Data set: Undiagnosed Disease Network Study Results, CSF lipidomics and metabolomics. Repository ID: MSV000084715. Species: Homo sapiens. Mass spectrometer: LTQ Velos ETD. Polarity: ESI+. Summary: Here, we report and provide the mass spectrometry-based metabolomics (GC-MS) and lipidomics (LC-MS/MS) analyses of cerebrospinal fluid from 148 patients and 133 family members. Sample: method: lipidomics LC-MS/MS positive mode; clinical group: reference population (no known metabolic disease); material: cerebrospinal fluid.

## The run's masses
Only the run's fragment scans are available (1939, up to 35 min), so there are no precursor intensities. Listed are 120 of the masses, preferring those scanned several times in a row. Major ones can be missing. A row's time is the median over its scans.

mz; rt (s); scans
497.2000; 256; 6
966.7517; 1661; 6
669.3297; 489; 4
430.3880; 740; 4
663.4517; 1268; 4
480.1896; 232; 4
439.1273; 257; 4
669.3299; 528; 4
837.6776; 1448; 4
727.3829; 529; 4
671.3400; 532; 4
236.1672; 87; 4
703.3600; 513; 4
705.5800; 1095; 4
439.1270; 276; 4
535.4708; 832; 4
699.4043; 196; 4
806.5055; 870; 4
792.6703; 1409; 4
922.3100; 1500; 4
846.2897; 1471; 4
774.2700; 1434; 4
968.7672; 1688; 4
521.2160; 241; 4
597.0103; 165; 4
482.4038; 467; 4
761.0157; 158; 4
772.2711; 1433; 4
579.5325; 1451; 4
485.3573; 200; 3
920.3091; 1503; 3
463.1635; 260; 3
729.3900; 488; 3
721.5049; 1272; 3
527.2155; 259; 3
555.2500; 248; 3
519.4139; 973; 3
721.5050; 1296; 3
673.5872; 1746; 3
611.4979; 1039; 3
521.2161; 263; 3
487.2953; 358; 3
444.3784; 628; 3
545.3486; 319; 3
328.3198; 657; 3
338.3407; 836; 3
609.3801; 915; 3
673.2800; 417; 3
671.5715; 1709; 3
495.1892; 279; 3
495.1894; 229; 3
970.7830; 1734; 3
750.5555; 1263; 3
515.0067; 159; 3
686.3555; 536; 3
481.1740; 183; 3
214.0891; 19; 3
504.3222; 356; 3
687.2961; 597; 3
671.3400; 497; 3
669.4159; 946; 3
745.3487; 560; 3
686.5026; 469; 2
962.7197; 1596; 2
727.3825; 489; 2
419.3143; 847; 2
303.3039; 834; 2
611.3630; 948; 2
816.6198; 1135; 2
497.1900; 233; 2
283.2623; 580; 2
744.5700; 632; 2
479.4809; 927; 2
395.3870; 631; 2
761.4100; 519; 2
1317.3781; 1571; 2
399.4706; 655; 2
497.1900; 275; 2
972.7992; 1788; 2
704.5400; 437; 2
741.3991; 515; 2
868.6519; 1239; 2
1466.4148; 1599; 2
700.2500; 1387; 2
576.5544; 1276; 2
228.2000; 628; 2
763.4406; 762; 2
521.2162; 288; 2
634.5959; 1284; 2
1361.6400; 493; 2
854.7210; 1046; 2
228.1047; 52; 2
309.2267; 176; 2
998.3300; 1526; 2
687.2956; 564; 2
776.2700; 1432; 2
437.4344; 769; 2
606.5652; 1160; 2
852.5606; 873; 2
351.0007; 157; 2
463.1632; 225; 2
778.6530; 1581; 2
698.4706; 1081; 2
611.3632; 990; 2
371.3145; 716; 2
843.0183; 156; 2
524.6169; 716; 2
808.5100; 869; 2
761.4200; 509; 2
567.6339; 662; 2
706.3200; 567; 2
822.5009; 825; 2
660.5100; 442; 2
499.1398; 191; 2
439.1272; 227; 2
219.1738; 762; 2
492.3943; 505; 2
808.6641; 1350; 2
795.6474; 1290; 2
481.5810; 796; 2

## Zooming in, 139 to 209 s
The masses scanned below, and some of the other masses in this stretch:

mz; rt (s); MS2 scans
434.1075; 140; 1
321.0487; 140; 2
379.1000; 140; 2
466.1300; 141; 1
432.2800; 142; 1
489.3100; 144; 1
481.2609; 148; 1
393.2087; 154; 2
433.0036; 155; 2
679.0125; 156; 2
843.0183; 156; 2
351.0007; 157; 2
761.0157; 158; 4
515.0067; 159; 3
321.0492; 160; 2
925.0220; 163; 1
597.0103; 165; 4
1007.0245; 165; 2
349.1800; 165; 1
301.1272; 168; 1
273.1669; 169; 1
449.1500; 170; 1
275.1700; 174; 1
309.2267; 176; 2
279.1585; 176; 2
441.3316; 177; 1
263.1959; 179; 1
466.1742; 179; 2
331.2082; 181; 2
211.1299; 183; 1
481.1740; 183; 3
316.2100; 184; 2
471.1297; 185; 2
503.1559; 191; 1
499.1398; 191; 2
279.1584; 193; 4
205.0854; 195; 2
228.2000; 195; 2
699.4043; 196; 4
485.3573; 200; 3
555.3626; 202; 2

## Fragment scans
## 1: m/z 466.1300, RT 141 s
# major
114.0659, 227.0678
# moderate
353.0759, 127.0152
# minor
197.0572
Ranked ion formulas (unconfirmed): C16H24N3O13+, score 0.20.

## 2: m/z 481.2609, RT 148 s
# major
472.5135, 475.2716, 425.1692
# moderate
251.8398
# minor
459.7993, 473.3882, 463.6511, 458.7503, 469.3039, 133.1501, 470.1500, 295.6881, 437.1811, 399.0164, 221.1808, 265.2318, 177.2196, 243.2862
Ion formula C20H42NaO11+; adduct and structure open. This ion alone may not settle the call.

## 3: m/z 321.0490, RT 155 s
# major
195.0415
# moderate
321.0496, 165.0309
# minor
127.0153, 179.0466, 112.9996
Ranked ion formulas (unconfirmed): C8H19O9P2+, score 0.23; C10H14N2O8P+, score 0.13.

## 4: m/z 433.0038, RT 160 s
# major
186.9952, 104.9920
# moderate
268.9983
Reads as salt cluster ion (C10H15O10Na6+).

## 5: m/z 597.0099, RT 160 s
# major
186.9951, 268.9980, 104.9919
Reads as salt cluster ion (C14H21O14Na8+).

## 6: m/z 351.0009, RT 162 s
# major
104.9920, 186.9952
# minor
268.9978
Reads as salt cluster ion (C8H12O8Na5+).

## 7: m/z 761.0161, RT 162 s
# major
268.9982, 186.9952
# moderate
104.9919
Reads as salt cluster ion (C18H27O18Na10+).

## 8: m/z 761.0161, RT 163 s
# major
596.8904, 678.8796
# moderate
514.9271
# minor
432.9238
Reads as salt cluster ion (C18H27O18Na10+). This scan alone may not settle the call.

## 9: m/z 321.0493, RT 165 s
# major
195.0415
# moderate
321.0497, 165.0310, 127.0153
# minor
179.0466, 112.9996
Ranked ion formulas (unconfirmed): C8H19O9P2+, score 0.28; C10H14N2O8P+, score 0.09.

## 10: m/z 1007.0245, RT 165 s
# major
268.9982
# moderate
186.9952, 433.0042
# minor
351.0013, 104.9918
Reads as salt cluster ion (C24H36O24Na13+).

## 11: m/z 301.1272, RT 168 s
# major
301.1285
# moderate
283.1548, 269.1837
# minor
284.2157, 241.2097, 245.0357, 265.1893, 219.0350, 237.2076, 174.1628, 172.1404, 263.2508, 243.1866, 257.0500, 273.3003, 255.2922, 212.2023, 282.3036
Tentative composition C12H22NaO7+. This ion alone may not settle the call.

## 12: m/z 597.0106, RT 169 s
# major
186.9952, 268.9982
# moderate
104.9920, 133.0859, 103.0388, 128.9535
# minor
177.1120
Reads as salt cluster ion (C14H21O14Na8+).

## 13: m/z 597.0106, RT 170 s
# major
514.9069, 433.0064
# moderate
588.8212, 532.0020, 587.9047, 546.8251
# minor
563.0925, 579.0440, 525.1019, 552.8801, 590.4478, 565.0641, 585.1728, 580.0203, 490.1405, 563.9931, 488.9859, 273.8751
Reads as salt cluster ion (C14H21O14Na8+). This scan alone may not settle the call.

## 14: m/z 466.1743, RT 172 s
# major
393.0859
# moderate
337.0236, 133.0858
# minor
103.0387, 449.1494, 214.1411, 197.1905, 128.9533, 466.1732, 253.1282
Ranked ion formulas (unconfirmed): C26H25N3NaO4+, score 0.10. By mass alone: 103.0387 C4H7O3+.

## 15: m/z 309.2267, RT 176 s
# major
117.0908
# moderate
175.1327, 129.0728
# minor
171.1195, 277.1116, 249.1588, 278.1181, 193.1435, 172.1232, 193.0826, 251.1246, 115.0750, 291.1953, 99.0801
Assigned product ions: 175.1327 C9H19O3+, 117.0908 C6H13O2+. Likely formula C15H32O6 ([M+H]+, ion C15H33O6+).
Ranked candidates for C15H32O6 [M+H]+:
  0.08 PPG (5), CC(O)COC(C)COC(C)COC(C)COC(C)CO
  0.07 OCCCOCCCOCCCOCCCOCCCO
  0.85 other

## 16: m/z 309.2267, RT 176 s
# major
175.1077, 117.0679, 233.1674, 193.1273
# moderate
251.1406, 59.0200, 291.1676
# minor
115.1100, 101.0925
Ion formula C15H33O6+; adduct and structure open. This scan alone may not settle the call. Some main peaks are unassigned, so the spectrum may be mixed.

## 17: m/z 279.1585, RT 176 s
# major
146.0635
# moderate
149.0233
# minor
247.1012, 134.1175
Ion formula C16H23O4+; adduct and structure open. This scan alone may not settle the call. Some main peaks are unassigned, so the spectrum may be mixed.

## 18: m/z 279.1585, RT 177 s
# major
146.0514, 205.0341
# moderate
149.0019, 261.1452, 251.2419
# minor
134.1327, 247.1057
Ion formula C16H23O4+; adduct and structure open. This scan alone may not settle the call. Some main peaks are unassigned, so the spectrum may be mixed.

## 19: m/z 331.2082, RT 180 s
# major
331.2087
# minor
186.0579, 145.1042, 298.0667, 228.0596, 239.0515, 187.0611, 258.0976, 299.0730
Appears at about the same time as scan 15, and together they fit one molecule, C15H32O6, as [M+H]+ there and [M+Na]+ here. So this ion is probably C15H32NaO6+.

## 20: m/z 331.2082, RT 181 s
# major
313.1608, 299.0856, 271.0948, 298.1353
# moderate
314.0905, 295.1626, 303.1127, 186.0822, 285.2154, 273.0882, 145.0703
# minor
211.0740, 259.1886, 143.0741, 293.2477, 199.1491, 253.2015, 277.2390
Comes out with scan 15, and the two masses fit one molecule, C15H32O6, as [M+H]+ there and [M+Na]+ here. So this ion is probably C15H32NaO6+.

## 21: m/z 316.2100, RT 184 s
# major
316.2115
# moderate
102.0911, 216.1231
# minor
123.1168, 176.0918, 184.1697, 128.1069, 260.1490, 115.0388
Assigned ions: 216.1231 C10H18NO4+, 123.1168 C9H15+, 102.0911 C5H12NO+. [M+H]+ of C16H29NO5; best candidate, uncertain: COC(=O)CCC(=O)OCCN1C(C)(C)CC(O)CC1(C)C. Class: Fatty Acyls.
Ranked candidates for C16H29NO5 [M+H]+:
  0.61 COC(=O)CCC(=O)OCCN1C(C)(C)CC(O)CC1(C)C
  0.07 C=C(CC(=O)OC)OOCCN1C(C)(C)CC(O)CC1(C)C
  0.05 COC(=O)CCC(=O)OCCN1C(C)(C)CCC(O)C1(C)C
  0.27 other

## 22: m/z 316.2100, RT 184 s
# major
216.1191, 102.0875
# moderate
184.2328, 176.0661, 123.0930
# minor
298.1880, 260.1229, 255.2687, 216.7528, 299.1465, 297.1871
Ion formula C16H30NO5+; adduct and structure open. This scan alone may not settle the call. Some main peaks are unassigned, so the spectrum may be mixed.

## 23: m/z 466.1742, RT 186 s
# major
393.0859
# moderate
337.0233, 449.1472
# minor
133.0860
Ranked ion formulas (unconfirmed): C28H24N3O4+, score 0.36; C19H32NO10S+, score 0.25; C26H25N3NaO4+, score 0.09. Mass differences fit NH3 to 449.1472.

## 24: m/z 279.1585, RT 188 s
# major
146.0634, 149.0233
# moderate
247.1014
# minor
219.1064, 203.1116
Ion formula C16H23O4+; adduct and structure open. This scan alone may not settle the call. Some main peaks are unassigned, so the spectrum may be mixed.

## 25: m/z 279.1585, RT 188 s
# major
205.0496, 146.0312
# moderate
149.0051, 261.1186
Ion formula C16H23O4+; adduct and structure open. This scan alone may not settle the call. Some main peaks are unassigned, so the spectrum may be mixed.

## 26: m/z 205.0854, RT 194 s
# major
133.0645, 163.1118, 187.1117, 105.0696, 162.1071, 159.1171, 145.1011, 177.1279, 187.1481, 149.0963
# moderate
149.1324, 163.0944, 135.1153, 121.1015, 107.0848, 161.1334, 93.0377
Ion formula C12H13O3+; adduct and structure open. This scan alone may not settle the call.

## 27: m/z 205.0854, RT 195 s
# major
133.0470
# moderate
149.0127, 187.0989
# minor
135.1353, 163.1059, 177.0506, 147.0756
Tentative composition C12H13O3+. This scan alone may not settle the call. Some main peaks are unassigned, so the spectrum may be mixed.

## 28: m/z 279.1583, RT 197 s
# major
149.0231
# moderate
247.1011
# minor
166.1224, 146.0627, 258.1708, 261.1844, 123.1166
Likely formula C16H22O4 ([M+H]+, ion C16H23O4+). This scan alone may not settle the call.
Ranked candidates for C16H22O4 [M+H]+:
  0.12 Dibutyl phthalate, CCCCOC(=O)c1ccccc1C(=O)OCCCC
  0.03 Octyl hydrogen phthalate, CCCCCCCCOC(=O)c1ccccc1C(=O)O
  0.85 other

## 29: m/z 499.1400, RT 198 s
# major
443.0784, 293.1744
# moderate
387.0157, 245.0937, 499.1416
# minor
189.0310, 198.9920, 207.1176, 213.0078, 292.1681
Ranked ion formulas (unconfirmed): C24H28NaO8S+, score 0.08. Mass differences fit C4H8 to 443.0784.

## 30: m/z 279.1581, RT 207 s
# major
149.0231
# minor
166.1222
Likely formula C16H22O4 ([M+H]+, ion C16H23O4+). Class: Benzene and substituted derivatives.

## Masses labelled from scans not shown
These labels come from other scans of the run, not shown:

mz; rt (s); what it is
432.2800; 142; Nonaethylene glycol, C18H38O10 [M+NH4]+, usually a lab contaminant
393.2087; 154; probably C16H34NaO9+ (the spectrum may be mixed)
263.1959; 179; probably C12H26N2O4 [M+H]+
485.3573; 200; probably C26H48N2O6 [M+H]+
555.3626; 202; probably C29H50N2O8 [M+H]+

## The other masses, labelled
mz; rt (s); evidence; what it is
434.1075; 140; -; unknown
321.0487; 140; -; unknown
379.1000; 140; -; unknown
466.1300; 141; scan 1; unknown
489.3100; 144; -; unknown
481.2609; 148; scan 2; probably C20H42NaO11+
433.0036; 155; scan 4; probably a salt cluster ion
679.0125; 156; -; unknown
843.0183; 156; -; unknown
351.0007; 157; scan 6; probably a salt cluster ion
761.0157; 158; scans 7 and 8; probably a salt cluster ion
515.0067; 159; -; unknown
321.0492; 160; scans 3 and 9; unknown
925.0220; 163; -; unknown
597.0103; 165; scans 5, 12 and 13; probably a salt cluster ion
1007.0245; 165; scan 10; probably a salt cluster ion
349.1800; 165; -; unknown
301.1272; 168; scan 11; tentatively C12H22NaO7+
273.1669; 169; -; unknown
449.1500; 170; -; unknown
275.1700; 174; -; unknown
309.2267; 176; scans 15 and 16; probably C15H32O6 [M+H]+
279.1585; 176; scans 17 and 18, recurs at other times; probably C16H23O4+ (the spectrum may be mixed) (perhaps background, or a peak's tail)
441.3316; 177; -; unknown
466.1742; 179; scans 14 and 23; unknown
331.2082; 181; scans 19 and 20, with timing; probably [M+Na]+ of the molecule that gives 309.2267 (C15H32O6)
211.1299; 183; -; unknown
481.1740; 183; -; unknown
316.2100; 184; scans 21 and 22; tentatively COC(=O)CCC(=O)OCCN1C(C)(C)CC(O)CC1(C)C, C16H29NO5 [M+H]+, usually a lab contaminant
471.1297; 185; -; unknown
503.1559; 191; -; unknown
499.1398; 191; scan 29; unknown
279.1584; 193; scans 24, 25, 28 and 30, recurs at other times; probably C16H22O4 [M+H]+ (perhaps background, or a peak's tail)
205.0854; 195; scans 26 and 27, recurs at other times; probably C12H13O3+ (perhaps background, or a peak's tail)
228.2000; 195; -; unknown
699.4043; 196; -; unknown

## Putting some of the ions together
- At 176 s, 2 masses probably come from one molecule, C15H32O6: 309.2267 [M+H]+ and 331.2082 [M+Na]+.